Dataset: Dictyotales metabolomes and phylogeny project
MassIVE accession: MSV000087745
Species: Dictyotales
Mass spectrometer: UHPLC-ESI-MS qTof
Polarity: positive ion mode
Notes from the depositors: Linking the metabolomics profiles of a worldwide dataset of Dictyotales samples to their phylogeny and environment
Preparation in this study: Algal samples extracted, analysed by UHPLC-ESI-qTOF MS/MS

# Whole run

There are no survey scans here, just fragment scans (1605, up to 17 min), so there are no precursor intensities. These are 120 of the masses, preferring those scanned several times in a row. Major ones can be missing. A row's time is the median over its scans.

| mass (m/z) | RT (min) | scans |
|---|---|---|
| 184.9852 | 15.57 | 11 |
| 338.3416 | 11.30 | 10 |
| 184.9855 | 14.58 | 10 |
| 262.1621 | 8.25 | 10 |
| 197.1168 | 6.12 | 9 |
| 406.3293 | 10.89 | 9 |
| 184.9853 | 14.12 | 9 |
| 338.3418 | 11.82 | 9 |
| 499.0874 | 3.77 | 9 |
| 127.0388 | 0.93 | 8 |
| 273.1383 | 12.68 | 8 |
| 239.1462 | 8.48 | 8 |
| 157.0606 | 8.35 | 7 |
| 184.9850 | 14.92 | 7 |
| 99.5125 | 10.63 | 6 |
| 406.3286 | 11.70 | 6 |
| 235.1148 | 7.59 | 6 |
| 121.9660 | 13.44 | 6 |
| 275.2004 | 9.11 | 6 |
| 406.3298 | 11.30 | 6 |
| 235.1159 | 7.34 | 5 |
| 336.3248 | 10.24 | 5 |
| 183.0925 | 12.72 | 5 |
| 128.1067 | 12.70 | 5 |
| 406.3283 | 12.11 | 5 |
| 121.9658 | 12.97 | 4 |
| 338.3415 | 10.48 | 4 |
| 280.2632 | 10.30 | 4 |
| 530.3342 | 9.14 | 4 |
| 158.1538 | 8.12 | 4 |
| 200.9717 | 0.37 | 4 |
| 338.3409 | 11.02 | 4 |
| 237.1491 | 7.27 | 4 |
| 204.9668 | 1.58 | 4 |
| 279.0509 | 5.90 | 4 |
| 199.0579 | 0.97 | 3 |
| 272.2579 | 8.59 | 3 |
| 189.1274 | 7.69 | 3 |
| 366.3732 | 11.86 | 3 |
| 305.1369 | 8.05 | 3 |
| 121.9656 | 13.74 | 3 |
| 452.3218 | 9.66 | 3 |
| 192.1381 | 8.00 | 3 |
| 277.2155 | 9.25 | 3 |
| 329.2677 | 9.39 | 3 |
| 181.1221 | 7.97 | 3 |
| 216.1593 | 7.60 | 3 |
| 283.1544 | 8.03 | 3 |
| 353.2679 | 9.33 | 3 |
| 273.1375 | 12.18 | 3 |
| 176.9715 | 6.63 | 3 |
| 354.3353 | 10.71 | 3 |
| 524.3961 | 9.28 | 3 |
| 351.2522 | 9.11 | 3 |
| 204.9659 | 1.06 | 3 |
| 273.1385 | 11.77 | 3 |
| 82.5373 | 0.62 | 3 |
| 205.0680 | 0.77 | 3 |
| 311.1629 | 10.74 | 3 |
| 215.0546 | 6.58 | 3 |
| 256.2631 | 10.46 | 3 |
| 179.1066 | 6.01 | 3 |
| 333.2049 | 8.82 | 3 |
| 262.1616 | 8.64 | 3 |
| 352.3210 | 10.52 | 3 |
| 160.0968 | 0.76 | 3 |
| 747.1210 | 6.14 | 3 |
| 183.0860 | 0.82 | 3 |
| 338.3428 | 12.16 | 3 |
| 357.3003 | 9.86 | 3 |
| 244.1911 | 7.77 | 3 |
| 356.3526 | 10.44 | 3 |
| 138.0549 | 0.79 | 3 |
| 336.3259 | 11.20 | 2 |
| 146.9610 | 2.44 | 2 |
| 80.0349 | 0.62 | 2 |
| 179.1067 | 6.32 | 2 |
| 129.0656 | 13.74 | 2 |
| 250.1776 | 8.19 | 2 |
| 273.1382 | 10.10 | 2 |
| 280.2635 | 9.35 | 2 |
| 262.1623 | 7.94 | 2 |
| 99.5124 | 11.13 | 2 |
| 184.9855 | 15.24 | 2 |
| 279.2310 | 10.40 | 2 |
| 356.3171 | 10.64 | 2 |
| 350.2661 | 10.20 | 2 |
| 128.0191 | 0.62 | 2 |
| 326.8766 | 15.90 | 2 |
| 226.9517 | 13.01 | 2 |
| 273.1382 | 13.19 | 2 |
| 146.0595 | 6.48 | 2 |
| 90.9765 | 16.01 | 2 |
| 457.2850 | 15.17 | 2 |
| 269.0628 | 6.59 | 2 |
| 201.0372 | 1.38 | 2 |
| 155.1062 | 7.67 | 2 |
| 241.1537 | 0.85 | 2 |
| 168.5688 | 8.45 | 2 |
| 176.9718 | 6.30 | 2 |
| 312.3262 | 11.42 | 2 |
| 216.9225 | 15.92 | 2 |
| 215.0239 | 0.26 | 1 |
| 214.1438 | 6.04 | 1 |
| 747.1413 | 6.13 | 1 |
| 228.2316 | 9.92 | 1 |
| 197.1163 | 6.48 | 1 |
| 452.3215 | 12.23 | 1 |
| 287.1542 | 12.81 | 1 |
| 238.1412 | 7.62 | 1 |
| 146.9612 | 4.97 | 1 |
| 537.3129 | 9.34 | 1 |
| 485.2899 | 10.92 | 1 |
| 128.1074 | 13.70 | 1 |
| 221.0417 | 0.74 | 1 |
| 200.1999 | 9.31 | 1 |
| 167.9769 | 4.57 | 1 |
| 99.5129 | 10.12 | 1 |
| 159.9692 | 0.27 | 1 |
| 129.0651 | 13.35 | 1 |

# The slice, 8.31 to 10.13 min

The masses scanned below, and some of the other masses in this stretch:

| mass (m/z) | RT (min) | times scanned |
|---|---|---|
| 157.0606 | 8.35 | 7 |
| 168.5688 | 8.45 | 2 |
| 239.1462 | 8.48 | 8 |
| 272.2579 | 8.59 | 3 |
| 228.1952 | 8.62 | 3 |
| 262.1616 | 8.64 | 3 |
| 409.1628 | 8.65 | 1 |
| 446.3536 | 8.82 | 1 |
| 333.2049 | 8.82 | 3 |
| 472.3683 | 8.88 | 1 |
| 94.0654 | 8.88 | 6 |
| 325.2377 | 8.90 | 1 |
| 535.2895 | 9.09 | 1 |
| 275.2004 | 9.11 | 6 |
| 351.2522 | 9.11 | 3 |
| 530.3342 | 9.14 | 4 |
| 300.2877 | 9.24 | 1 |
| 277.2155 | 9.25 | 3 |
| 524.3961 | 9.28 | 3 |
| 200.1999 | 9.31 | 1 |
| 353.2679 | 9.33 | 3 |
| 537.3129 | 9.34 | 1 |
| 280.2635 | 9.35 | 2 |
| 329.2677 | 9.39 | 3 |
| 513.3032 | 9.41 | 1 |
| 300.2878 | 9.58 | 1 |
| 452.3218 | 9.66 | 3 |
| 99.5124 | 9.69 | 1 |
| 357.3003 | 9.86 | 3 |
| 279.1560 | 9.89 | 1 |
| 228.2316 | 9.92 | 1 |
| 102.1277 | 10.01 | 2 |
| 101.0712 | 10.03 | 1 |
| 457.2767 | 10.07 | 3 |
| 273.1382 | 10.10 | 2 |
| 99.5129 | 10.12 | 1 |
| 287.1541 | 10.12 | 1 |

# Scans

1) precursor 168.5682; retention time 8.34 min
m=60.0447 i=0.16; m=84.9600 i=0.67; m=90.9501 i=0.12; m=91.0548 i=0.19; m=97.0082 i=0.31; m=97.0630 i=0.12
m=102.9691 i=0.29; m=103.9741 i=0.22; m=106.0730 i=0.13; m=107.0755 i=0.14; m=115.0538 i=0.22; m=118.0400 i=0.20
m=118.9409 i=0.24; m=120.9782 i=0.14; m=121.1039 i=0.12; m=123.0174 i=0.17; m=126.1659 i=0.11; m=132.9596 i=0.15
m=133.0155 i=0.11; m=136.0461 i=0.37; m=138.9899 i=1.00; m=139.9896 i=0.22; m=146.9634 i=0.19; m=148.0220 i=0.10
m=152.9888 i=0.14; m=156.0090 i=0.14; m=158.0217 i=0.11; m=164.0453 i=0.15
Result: Formula: undetermined. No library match.

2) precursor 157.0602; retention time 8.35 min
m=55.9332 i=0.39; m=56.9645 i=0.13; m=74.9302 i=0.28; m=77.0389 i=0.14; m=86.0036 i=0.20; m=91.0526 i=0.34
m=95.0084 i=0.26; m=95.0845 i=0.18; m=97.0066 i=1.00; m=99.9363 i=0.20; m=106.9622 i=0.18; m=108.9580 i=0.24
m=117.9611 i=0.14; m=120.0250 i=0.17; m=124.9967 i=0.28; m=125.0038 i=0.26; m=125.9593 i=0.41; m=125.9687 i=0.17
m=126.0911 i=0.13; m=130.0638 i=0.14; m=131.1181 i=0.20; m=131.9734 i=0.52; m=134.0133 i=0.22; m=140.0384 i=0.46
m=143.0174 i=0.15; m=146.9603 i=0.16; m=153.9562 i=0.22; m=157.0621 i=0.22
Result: Tentative composition C6H9N2O3+. Much of the strong signal is not assigned to this ion.

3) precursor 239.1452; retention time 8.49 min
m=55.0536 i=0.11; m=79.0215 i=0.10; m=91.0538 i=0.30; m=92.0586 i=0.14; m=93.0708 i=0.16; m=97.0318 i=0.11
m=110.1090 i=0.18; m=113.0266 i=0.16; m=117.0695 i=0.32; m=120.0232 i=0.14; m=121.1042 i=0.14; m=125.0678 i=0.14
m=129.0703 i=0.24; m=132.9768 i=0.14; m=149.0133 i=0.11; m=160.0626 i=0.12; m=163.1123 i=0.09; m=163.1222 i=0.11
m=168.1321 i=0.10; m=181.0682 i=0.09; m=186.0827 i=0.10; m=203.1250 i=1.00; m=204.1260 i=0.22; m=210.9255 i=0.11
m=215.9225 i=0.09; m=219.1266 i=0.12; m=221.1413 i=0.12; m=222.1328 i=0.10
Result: Neutral losses: 2 H2O to 203.1250. Small ions: 163.1222 C10H15N2+, 163.1123 C11H15O+, 129.0703 C10H9+, 91.0538 C7H7+, 55.0536 C4H7+. Formula: undetermined. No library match.

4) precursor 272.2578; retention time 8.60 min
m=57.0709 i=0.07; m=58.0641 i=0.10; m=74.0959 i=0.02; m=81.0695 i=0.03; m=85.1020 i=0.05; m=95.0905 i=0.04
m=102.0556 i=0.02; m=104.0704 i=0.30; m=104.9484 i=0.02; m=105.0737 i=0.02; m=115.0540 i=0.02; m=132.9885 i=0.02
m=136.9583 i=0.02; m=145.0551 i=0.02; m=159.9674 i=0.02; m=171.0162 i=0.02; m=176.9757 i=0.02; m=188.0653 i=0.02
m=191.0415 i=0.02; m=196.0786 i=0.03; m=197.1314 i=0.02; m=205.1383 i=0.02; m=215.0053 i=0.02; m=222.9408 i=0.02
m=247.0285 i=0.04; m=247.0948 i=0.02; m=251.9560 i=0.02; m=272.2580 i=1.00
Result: C16H34NO2+; most likely C16H33NO2 as [M+H]+. No structure assigned. Estimated probability 0.79.
Peaks:
272.2580 C16H34NO2+ (precursor)
104.0704 C4H10NO2+
102.0556 C4H8NO2+
85.1020 C6H13+
81.0695 C6H9+
74.0959 C4H12N+
Ranked candidates:
2-(Dodecyldimethylammonio)acetate, CCCCCCCCCCCC[N+](C)(C)CC(=O)[O-] as [M+H]+, p=0.47
Dodecyl methacrylate, C=C(C)C(=O)OCCCCCCCCCCCC as [M+NH4]+, p=0.07
other, p=0.46

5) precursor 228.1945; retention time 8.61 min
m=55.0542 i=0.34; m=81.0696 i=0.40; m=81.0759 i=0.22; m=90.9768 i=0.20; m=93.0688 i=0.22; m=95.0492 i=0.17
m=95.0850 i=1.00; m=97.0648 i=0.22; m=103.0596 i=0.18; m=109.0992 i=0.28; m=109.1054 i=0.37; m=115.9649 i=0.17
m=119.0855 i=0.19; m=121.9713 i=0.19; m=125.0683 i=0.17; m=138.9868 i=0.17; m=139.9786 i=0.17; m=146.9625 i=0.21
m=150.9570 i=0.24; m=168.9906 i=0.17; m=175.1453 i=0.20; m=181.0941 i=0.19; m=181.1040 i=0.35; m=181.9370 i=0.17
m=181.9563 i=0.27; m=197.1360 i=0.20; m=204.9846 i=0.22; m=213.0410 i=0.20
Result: Tentative composition C13H26NO2+. Much of the strong signal is not assigned to this ion.

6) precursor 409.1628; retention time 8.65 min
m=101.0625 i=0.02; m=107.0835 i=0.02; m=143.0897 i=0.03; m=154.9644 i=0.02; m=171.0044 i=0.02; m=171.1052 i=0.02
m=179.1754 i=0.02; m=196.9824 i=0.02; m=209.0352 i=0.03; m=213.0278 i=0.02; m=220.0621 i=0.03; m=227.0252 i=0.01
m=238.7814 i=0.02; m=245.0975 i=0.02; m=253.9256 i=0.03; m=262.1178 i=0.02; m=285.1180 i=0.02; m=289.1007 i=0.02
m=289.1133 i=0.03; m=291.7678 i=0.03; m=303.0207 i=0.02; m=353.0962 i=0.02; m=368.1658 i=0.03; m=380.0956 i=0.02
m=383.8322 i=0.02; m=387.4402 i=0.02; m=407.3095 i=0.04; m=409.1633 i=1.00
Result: Tentative composition C22H26NaO6+. This scan alone may not settle the call.

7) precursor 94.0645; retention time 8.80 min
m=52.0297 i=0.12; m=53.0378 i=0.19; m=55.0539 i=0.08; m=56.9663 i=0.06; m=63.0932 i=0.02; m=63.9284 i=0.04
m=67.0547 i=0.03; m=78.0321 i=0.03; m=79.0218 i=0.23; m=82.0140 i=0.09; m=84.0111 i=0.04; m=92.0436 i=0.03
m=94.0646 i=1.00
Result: The ion is C6H8N+. This scan alone may not settle the call.

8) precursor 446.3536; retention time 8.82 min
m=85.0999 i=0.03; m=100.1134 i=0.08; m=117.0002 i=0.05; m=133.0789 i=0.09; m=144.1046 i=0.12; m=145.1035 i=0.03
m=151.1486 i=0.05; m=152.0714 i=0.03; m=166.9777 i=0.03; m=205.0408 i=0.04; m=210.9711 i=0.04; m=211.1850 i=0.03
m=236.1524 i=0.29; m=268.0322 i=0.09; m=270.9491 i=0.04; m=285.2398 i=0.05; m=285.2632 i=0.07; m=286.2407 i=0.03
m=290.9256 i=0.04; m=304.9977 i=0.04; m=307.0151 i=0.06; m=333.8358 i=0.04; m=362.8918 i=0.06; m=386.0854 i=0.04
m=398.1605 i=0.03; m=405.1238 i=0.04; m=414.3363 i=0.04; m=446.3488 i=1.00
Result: Small ions: 152.0714 C8H10NO2+, 151.1486 C11H19+. Formula: undetermined. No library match.

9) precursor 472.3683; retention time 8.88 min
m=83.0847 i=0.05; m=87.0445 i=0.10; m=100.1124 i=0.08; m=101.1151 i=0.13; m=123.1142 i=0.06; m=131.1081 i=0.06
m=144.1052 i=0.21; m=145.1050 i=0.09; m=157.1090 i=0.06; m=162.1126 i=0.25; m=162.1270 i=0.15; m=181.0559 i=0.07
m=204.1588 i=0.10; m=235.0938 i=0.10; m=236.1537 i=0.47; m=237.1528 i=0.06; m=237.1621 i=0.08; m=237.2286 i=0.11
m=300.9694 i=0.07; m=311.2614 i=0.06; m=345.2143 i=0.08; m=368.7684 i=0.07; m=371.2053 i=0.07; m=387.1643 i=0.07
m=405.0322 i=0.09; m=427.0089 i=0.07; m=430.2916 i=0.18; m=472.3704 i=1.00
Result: Small ions: 162.1270 C11H16N+, 162.1126 C7H16NO3+, 100.1124 C6H14N+, 87.0445 C4H7O2+, 83.0847 C6H11+. Formula: undetermined. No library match.

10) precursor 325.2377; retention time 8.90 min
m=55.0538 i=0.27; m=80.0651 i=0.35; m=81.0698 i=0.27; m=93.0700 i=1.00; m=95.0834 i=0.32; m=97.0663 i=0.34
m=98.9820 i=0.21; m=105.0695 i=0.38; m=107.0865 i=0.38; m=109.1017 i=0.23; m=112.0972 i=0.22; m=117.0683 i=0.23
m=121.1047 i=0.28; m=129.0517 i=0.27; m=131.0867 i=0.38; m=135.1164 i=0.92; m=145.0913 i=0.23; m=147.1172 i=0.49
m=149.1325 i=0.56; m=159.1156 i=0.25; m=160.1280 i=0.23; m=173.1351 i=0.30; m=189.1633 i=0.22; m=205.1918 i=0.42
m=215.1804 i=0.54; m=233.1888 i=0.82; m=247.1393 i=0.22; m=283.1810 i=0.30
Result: Tentatively the lipid MG 16:3 (C19H32O4, [M+H]+).

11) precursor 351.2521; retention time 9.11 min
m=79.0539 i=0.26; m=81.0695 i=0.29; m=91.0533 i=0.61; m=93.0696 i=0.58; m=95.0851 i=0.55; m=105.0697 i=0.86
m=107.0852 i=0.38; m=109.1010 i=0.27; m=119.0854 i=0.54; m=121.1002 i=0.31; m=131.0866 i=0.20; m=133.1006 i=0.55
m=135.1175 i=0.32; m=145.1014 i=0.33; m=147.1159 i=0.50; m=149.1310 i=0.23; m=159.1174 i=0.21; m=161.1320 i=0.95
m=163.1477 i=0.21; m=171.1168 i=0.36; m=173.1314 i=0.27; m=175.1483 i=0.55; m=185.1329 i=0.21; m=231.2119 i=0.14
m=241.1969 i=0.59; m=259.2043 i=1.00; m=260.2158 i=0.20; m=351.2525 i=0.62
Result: The ion is C21H35O4+. Estimated probability 1.00.
Peaks:
351.2525 C21H35O4+ (precursor)
259.2043 C18H27O+ (loss of C3H8O3)
231.2119 C17H27+
185.1329 C14H17+
175.1483 C13H19+
173.1314 C13H17+
171.1168 C13H15+
163.1477 C12H19+
161.1320 C12H17+
159.1174 C12H15+
147.1159 C11H15+
145.1014 C11H13+
135.1175 C10H15+
133.1006 C10H13+
121.1002 C9H13+
119.0854 C9H11+
109.1010 C8H13+
107.0852 C8H11+
105.0697 C8H9+
95.0851 C7H11+
93.0696 C7H9+
91.0533 C7H7+
81.0695 C6H9+
79.0539 C6H7+

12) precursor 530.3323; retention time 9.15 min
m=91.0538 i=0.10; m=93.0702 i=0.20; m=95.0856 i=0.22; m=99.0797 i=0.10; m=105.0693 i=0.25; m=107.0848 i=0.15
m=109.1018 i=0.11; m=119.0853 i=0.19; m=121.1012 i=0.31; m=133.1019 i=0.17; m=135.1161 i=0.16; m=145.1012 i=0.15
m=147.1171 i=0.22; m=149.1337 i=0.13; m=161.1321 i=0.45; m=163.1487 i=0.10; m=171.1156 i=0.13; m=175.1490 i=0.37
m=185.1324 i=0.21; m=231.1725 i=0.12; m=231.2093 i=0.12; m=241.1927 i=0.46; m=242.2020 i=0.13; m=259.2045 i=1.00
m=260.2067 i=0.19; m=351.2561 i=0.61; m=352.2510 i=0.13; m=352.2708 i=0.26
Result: The ion is C27H48NO9+. Estimated probability 0.97.
Peaks:
352.2708 C17H38NO6+
351.2561 C24H33NO+•
259.2045 C18H27O+
242.2020 C18H26+•
185.1324 C14H17+
175.1490 C13H19+
163.1487 C12H19+
161.1321 C12H17+
147.1171 C11H15+
145.1012 C11H13+
135.1161 C10H15+
133.1019 C10H13+
121.1012 C9H13+
119.0853 C9H11+
109.1018 C8H13+
107.0848 C8H11+
105.0693 C8H9+
99.0797 C6H11O+
95.0856 C7H11+
93.0702 C7H9+
91.0538 C7H7+

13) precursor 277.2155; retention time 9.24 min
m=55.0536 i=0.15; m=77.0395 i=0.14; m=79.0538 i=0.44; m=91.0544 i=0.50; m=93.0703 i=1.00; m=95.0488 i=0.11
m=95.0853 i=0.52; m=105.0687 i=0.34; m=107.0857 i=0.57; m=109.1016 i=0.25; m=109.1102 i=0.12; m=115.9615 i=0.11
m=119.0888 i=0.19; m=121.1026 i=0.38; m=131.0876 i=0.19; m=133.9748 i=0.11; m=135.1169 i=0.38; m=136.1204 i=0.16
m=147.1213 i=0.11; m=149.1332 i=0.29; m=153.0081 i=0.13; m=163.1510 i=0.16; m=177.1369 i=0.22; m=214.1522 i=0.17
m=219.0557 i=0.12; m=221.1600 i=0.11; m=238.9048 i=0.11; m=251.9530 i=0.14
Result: The ion is C18H29O2+. Estimated probability 1.00.
Peaks:
149.1332 C11H17+
135.1169 C10H15+
109.1016 C8H13+
107.0857 C8H11+
95.0853 C7H11+
95.0488 C6H7O+
93.0703 C7H9+
91.0544 C7H7+
79.0538 C6H7+
77.0395 C6H5+
55.0536 C4H7+

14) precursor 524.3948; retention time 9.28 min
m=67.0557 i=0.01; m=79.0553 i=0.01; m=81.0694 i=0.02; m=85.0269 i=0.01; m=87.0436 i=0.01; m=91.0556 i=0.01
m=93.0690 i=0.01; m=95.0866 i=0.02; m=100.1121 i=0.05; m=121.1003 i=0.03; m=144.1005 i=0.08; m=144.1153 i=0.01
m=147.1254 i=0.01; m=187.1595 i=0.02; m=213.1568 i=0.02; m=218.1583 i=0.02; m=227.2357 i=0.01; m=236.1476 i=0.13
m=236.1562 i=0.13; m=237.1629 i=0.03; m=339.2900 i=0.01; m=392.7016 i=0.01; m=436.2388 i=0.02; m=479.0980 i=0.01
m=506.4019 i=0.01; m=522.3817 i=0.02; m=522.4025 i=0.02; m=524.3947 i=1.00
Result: Fragments are those of a lyso-DGTS or lyso-DGTA betaine lipid. Mass fits LDGTS 20:3, C30H53NO6, as [M+H]+. The chain is known only by its carbons and double bonds.
Peaks:
524.3947 C30H54NO6+ (precursor)
339.2900 C21H39O3+
237.1629 C18H21+
236.1562 C18H20+•
227.2357 C15H31O+
121.1003 C9H13+
100.1121 C6H14N+
93.0690 C7H9+
87.0436 C4H7O2+
81.0694 C6H9+

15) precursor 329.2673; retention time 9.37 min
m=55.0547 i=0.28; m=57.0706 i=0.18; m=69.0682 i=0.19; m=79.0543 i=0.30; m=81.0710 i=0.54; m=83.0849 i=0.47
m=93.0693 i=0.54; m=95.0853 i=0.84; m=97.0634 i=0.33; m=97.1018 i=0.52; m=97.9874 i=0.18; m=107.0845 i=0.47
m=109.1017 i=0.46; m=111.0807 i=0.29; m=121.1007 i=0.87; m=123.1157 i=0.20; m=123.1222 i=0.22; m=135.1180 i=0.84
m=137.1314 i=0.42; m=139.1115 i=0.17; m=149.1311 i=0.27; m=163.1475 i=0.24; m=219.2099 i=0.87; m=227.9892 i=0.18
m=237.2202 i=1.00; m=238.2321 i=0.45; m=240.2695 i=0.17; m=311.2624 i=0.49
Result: C19H37O4+; most likely C19H36O4 as [M+H]+. No structure assigned. Estimated probability 0.95. Likely class: Glycerolipids.
Peaks:
237.2202 C16H29O+ (loss of C3H8O3)
219.2099 C16H27+
163.1475 C12H19+
139.1115 C9H15O+
121.1007 C9H13+
111.0807 C7H11O+
109.1017 C8H13+
107.0845 C8H11+
97.1018 C7H13+
95.0853 C7H11+
93.0693 C7H9+
83.0849 C6H11+
79.0543 C6H7+
57.0706 C4H9+
55.0547 C4H7+

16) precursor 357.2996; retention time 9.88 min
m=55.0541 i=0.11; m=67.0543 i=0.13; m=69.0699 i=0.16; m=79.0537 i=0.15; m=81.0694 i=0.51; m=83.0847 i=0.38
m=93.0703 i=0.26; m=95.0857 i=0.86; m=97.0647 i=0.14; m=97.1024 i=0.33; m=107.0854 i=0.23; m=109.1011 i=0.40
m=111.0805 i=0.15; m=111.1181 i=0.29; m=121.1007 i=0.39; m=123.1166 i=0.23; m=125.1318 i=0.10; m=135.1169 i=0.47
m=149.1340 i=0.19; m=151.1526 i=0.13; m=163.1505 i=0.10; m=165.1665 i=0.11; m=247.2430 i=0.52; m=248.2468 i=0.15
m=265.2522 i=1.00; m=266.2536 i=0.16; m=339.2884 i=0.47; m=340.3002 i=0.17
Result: MG 18:1, C21H40O4, [M+H]+ (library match). (monoacylglycerol).
Peaks:
339.2884 C21H39O3+ (loss of H2O)
265.2522 C18H33O+ (loss of C3H8O3)
247.2430 C18H31+
135.1169 C10H15+
125.1318 C9H17+
123.1166 C9H15+
121.1007 C9H13+
111.0805 C7H11O+
109.1011 C8H13+
107.0854 C8H11+
97.0647 C6H9O+
95.0857 C7H11+
93.0703 C7H9+
83.0847 C6H11+
81.0694 C6H9+
79.0537 C6H7+
69.0699 C5H9+
67.0543 C5H7+
55.0541 C4H7+

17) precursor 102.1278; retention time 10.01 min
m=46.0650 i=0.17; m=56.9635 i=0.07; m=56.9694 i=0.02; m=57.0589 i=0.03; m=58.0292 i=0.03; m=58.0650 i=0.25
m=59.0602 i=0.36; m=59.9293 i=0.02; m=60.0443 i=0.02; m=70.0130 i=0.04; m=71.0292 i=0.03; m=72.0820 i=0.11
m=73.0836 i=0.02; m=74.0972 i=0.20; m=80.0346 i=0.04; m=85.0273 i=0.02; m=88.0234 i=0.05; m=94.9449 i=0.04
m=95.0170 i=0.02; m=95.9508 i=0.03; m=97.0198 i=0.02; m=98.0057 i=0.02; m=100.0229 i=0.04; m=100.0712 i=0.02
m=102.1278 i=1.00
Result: The ion is C6H16N+. This scan alone may not settle the call.

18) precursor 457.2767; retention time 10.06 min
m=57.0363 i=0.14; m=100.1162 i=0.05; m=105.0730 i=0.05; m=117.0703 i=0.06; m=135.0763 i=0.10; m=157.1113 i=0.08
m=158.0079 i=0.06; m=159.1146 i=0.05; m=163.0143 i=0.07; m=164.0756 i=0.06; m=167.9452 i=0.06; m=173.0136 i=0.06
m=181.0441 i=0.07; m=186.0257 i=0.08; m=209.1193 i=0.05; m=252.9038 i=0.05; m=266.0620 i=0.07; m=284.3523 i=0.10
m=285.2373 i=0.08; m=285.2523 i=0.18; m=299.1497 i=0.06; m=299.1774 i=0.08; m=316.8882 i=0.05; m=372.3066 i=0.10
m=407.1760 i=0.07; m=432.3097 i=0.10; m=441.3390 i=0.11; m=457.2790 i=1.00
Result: Small ions: 117.0703 C9H9+. Formula: undetermined. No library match.

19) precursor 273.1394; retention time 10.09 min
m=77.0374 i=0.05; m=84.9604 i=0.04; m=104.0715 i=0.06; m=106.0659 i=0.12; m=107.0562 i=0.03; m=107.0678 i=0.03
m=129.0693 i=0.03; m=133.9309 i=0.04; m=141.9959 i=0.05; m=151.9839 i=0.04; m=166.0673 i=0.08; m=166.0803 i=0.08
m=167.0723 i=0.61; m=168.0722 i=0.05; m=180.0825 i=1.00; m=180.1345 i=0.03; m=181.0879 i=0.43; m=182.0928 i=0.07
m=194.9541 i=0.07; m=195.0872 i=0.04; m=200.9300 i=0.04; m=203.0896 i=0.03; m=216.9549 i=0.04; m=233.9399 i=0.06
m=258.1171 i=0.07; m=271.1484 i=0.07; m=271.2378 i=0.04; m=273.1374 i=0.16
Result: C19H17N2+; most likely C19H16N2 as [M+H]+. No structure assigned. This scan alone may not settle the call. Estimated probability 0.74.
Peaks:
273.1374 C19H17N2+ (precursor)
167.0723 C12H9N+•
106.0659 C7H8N+

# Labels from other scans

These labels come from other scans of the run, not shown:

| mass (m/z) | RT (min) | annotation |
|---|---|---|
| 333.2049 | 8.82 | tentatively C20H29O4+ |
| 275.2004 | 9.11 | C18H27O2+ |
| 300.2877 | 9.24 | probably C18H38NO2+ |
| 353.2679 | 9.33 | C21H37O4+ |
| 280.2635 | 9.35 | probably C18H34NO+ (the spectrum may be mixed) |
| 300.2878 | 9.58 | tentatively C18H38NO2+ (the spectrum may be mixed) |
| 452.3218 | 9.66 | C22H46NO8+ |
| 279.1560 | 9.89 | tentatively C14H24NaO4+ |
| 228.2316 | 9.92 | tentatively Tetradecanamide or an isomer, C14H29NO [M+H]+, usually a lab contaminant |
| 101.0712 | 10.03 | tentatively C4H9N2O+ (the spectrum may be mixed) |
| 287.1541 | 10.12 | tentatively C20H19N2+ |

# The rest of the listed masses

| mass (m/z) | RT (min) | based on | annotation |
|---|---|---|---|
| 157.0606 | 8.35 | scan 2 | tentatively C6H9N2O3+ (the spectrum may be mixed) |
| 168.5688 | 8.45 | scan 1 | unknown |
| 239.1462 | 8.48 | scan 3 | unknown |
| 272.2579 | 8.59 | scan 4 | probably C16H33NO2 [M+H]+ |
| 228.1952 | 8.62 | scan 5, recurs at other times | tentatively C13H26NO2+ (the spectrum may be mixed) (perhaps background, or a peak's tail) |
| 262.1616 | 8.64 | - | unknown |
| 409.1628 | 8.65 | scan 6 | tentatively C22H26NaO6+ |
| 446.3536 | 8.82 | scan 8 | unknown |
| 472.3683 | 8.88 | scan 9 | unknown |
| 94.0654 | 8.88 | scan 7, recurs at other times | probably C6H8N+ (perhaps background, or a peak's tail) |
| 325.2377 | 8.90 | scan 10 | tentatively MG 16:3, C19H32O4 [M+H]+ |
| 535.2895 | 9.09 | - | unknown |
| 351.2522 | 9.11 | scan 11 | C21H35O4+ |
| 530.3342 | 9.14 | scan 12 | C27H48NO9+ |
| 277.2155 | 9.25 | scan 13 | C18H29O2+ |
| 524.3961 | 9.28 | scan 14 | LDGTS 20:3, C30H53NO6 [M+H]+ |
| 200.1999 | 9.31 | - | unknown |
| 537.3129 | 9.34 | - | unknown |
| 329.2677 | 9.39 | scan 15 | probably C19H36O4 [M+H]+ |
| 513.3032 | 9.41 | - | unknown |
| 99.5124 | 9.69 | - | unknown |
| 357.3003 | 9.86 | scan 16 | putatively MG 18:1, C21H40O4 [M+H]+ |
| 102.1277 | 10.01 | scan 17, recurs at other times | probably C6H16N+ (perhaps background, or a peak's tail) |
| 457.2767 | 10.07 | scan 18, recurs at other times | unknown (perhaps background, or a peak's tail) |
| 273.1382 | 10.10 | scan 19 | probably C19H16N2 [M+H]+ |
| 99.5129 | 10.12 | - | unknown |